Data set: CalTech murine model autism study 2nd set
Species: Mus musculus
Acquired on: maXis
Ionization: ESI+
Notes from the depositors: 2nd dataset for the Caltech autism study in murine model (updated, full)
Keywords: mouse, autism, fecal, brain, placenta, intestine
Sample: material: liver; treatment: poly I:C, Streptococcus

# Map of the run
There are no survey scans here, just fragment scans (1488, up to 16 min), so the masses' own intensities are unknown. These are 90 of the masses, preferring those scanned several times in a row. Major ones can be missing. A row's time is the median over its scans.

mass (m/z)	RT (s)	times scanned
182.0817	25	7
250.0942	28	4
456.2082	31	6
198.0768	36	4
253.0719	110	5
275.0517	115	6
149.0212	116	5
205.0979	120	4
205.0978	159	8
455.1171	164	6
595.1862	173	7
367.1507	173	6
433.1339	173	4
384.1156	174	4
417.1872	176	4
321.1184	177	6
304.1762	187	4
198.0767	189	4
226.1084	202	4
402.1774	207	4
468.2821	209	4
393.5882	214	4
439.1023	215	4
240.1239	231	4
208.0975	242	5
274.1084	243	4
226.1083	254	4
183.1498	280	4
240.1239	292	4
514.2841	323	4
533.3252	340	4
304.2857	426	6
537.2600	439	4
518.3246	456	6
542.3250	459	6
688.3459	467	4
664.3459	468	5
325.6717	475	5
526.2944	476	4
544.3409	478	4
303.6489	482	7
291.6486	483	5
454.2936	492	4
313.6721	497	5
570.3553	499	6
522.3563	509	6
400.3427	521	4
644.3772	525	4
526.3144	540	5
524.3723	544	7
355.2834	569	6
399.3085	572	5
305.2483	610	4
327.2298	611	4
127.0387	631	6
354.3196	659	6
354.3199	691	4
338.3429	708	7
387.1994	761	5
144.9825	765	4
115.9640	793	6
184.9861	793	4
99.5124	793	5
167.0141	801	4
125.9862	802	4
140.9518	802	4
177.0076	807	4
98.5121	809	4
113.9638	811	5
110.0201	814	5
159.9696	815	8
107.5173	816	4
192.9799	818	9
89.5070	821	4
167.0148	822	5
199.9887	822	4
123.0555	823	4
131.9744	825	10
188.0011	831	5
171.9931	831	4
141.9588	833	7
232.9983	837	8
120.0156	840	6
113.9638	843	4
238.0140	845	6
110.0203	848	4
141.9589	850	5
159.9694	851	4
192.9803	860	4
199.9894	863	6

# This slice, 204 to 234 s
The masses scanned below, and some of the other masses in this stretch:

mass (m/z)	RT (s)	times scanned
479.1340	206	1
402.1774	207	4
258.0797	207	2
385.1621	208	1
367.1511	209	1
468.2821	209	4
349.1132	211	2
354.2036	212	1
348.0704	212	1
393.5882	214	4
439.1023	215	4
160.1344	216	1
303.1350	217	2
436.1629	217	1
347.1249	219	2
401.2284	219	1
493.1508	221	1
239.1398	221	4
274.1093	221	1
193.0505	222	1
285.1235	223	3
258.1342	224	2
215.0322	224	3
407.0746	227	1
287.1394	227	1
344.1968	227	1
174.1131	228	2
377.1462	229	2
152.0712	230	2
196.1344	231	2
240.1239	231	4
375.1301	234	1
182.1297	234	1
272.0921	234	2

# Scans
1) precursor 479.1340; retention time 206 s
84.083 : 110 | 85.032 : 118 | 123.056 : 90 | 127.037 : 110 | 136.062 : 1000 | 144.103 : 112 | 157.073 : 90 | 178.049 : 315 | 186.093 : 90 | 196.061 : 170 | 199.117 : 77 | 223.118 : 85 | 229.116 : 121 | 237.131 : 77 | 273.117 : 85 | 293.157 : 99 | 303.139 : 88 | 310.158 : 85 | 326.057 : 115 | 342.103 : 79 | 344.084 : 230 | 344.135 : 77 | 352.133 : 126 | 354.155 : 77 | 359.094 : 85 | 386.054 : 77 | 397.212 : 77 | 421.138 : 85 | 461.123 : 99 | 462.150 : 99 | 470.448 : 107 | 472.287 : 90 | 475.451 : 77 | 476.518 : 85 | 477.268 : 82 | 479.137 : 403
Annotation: Level 4: C17H16F2N10O5 | [M+H]+.
Peaks:
- 144.103 = C7H14NO2+
- 352.133 = C14H16F2N7O2+
- 386.054 = C14H6F2N9O3+
- 461.123 = C17H15F2N10O4+
- 479.137 = C17H17F2N10O5+ precursor

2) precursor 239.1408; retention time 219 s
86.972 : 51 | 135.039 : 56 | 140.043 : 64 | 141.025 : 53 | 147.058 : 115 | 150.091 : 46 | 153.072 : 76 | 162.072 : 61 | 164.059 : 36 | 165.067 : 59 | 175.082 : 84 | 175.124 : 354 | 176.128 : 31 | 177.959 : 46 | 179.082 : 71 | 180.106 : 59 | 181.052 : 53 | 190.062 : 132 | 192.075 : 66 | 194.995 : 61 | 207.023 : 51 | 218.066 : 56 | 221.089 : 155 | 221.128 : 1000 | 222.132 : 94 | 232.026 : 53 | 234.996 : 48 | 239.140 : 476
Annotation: Likely formula C12H18N2O3 ([M+H]+, ion C12H19N2O3+). A better scan would help confirm this. Confidence 0.88.
Peaks:
- 150.091 = C9H12NO+
- 165.067 = C8H9N2O2+
- 175.124 = C11H15N2+
- 179.082 = C9H11N2O2+
- 221.128 = C12H17N2O2+
- 239.140 = C12H19N2O3+ precursor

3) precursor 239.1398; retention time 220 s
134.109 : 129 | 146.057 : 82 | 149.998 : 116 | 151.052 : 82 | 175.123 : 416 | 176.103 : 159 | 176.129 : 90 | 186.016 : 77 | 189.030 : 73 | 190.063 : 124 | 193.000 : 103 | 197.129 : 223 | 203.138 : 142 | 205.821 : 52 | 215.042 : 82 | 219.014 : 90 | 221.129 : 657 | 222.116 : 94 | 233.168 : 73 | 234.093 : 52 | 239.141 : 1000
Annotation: Ion formula probably C12H19N2O3+. Confidence 0.70.
Peaks:
- 134.109 = C10H14+•
- 151.052 = C7H7N2O2+
- 175.123 = C11H15N2+
- 197.129 = C10H17N2O2+
- 221.129 = C12H17N2O2+
- 239.141 = C12H19N2O3+ precursor

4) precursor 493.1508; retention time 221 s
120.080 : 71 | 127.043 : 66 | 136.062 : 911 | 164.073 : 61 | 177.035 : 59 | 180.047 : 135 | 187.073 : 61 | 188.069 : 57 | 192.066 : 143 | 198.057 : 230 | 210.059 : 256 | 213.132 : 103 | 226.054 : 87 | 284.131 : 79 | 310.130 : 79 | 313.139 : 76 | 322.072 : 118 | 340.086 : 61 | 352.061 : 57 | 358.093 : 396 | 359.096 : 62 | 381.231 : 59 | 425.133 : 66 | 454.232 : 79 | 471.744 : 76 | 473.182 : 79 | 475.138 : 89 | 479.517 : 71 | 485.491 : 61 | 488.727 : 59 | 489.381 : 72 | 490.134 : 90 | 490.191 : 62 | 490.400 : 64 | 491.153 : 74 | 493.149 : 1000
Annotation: Level 4: C18H18F2N10O5 | [M+H]+.
Peaks:
- 120.080 = C8H10N+
- 425.133 = C18H17N8O5+
- 475.138 = C18H17F2N10O4+
- 493.149 = C18H19F2N10O5+ precursor

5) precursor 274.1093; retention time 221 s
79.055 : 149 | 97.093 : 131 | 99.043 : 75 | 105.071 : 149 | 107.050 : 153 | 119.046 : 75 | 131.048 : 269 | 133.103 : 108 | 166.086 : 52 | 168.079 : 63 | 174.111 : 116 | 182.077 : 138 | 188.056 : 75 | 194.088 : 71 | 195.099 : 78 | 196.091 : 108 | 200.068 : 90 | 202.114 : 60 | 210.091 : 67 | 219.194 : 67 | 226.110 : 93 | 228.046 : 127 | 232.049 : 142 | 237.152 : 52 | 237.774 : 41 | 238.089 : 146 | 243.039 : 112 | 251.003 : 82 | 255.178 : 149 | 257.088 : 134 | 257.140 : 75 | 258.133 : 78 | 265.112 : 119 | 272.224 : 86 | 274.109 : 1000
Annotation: Ion formula probably C15H16NO4+. A better scan would help confirm this.

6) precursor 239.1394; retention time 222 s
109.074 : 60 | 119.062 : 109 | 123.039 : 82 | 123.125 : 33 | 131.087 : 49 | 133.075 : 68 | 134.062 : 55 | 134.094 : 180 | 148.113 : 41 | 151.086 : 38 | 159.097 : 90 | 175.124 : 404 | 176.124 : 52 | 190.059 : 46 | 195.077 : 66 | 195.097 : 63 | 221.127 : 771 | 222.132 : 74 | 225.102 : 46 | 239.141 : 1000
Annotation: Ion formula C12H19N2O3+; adduct and structure open. A better scan would help confirm this.

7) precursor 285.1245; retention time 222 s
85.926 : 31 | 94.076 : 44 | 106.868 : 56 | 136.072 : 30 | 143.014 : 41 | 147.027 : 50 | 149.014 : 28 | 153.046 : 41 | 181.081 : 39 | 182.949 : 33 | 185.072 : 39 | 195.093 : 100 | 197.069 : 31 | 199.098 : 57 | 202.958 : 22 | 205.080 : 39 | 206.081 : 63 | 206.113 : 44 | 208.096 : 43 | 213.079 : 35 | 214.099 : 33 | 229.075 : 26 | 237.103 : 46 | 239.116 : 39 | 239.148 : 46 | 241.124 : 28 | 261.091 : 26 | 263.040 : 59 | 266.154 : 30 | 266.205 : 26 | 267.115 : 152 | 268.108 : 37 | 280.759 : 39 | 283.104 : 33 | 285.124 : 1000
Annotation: Ion formula probably C16H17N2O3+.

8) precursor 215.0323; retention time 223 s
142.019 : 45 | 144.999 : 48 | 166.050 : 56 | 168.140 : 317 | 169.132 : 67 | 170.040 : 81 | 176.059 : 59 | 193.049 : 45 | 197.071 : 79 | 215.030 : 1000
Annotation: Ion formula probably C10H8NaO4+. This ion alone may not settle the call.

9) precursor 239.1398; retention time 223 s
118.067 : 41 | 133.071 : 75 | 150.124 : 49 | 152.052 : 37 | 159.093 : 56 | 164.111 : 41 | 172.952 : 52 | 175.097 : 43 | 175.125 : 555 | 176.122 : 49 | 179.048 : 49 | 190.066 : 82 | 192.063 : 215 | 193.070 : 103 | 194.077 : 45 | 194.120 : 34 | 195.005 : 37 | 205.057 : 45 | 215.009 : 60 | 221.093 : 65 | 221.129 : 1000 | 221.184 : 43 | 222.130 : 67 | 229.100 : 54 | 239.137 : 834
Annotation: Likely formula C12H18N2O3 ([M+H]+, ion C12H19N2O3+). A better scan would help confirm this. Confidence 0.88.
Peaks:
- 221.129 = C12H17N2O2+
- 239.137 = C12H19N2O3+ precursor

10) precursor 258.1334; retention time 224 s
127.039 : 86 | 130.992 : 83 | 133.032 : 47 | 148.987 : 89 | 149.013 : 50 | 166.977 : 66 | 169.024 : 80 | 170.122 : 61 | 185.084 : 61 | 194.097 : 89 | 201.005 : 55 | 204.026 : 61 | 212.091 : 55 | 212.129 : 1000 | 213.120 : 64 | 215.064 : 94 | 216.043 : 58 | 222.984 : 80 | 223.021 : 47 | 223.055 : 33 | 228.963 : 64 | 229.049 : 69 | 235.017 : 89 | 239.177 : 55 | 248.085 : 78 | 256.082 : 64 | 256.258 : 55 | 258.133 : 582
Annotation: Likely formula C12H19NO5 ([M+H]+, ion C12H20NO5+). A better scan would help confirm this. Confidence 0.73.
Peaks:
- 127.039 = C6H7O3+
- 212.091 = C10H14NO4+
- 212.129 = C11H18NO3+
- 258.133 = C12H20NO5+ precursor

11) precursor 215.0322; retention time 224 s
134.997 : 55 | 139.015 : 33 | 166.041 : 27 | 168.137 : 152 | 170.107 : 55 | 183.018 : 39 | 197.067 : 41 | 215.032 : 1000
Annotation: Ion formula probably C10H8NaO4+. This ion alone may not settle the call.

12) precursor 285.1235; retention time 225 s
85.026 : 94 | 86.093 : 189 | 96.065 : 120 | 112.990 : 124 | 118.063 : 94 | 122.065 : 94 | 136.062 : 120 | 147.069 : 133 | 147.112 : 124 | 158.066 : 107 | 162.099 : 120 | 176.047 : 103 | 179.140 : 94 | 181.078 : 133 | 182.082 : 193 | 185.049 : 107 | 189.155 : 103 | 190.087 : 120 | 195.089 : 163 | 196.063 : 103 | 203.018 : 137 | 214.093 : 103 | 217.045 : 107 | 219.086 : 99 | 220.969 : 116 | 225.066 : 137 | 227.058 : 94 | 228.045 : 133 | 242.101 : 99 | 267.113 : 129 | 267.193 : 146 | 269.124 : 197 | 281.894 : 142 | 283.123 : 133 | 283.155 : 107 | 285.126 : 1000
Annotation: Ion formula probably C16H17N2O3+.

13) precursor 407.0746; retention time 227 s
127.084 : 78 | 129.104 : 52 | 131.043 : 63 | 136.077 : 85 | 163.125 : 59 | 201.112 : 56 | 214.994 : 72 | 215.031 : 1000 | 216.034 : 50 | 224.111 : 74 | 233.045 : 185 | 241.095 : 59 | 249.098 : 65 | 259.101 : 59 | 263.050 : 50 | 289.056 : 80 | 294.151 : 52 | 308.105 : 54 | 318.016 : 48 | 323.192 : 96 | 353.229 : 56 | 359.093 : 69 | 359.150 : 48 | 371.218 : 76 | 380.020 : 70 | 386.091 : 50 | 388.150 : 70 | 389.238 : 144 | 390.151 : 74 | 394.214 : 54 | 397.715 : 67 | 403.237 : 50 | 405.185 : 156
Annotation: Ion formula probably C17H20KO9+. Confidence 0.58.
Peaks:
- 201.112 = C10H17O4+
- 215.031 = C7H12KO5+
- 233.045 = C12H9O5+
- 249.098 = C10H17O7+
- 289.056 = C11H13O9+

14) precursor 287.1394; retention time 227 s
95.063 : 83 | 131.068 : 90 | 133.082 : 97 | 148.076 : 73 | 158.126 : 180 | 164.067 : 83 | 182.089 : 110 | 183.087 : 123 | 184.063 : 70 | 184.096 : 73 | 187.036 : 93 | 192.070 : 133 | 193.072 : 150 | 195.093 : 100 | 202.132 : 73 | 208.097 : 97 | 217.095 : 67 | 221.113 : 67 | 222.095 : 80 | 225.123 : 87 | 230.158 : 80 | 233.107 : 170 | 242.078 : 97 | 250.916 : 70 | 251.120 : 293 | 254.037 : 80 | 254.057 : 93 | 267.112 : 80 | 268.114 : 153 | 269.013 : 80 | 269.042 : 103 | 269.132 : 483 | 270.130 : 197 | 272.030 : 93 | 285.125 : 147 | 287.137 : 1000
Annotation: Losses from the precursor: 2 H2O to 251.120, 3 H2O to 233.107.

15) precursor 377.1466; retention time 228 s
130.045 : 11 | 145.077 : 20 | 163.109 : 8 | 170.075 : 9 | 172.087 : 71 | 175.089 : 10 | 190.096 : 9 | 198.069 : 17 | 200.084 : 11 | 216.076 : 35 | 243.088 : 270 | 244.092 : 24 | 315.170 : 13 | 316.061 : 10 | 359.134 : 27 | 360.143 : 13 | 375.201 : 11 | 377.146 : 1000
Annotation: Tentatively Riboflavin, Cc1cc2nc3c(=O)[nH]c(=O)nc-3n(CC(O)C(O)C(O)CO)c2cc1C (C17H20N4O6, [M+H]+). Confidence 0.54. Likely class: Pteridines and derivatives.
Peaks:
- 145.077 = C9H9N2+
- 172.087 = C10H10N3+
- 216.076 = C11H10N3O2+
- 359.134 = C17H19N4O5+
- 377.146 = C17H21N4O6+ precursor
Structure candidates for C17H20N4O6 [M+H]+, most likely first:
- 0.54 Riboflavin, Cc1cc2nc3c(=O)[nH]c(=O)nc-3n(CC(O)C(O)C(O)CO)c2cc1C
- 0.46 not listed

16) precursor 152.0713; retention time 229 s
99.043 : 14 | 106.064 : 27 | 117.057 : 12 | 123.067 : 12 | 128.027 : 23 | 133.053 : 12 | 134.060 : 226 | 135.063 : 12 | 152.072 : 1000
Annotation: Likely formula C8H9NO2 ([M+H]+, ion C8H10NO2+). Confidence 0.78.
Peaks:
- 99.043 = C5H7O2+
- 106.064 = C7H8N+
- 134.060 = C8H8NO+
- 152.072 = C8H10NO2+ precursor

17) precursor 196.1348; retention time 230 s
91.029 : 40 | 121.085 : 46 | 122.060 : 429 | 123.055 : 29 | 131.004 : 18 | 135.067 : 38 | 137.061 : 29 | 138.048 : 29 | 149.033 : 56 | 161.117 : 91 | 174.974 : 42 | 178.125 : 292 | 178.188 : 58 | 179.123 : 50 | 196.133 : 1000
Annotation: Ion formula C11H18NO2+; adduct and structure open. A better scan would help confirm this.

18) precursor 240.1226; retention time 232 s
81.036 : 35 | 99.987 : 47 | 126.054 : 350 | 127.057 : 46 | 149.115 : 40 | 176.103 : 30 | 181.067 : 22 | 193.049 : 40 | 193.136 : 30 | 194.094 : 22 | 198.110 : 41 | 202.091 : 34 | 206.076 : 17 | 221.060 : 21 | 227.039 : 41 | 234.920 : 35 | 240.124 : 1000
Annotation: Ion formula probably C12H18NO4+. A better scan would help confirm this. Confidence 0.79.
Peaks:
- 126.054 = C6H8NO2+
- 240.124 = C12H18NO4+ precursor

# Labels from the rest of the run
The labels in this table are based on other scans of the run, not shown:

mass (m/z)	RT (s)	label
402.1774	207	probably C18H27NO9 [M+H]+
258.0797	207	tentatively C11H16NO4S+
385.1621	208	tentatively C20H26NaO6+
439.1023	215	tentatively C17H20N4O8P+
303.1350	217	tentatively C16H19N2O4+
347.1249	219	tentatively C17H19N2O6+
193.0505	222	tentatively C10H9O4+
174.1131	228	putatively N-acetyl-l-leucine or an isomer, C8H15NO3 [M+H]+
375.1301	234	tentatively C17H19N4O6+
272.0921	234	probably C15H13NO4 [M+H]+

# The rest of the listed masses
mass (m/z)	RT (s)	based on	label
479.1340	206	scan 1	probably C17H16F2N10O5 [M+H]+
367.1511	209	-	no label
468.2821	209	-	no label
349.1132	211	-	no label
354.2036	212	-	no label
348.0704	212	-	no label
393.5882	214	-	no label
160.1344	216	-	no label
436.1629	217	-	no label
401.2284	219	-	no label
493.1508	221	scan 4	probably C18H18F2N10O5 [M+H]+
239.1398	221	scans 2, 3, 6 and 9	probably C12H18N2O3 [M+H]+
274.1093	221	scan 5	tentatively C15H16NO4+
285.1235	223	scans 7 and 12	tentatively C16H17N2O3+
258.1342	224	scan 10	probably C12H19NO5 [M+H]+
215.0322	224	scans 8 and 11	tentatively C10H8NaO4+
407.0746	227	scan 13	tentatively C17H20KO9+
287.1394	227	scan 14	no label
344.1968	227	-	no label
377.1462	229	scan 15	tentatively Riboflavin, C17H20N4O6 [M+H]+
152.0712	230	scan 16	probably C8H9NO2 [M+H]+
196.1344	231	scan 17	probably C11H18NO2+
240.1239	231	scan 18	tentatively C12H18NO4+
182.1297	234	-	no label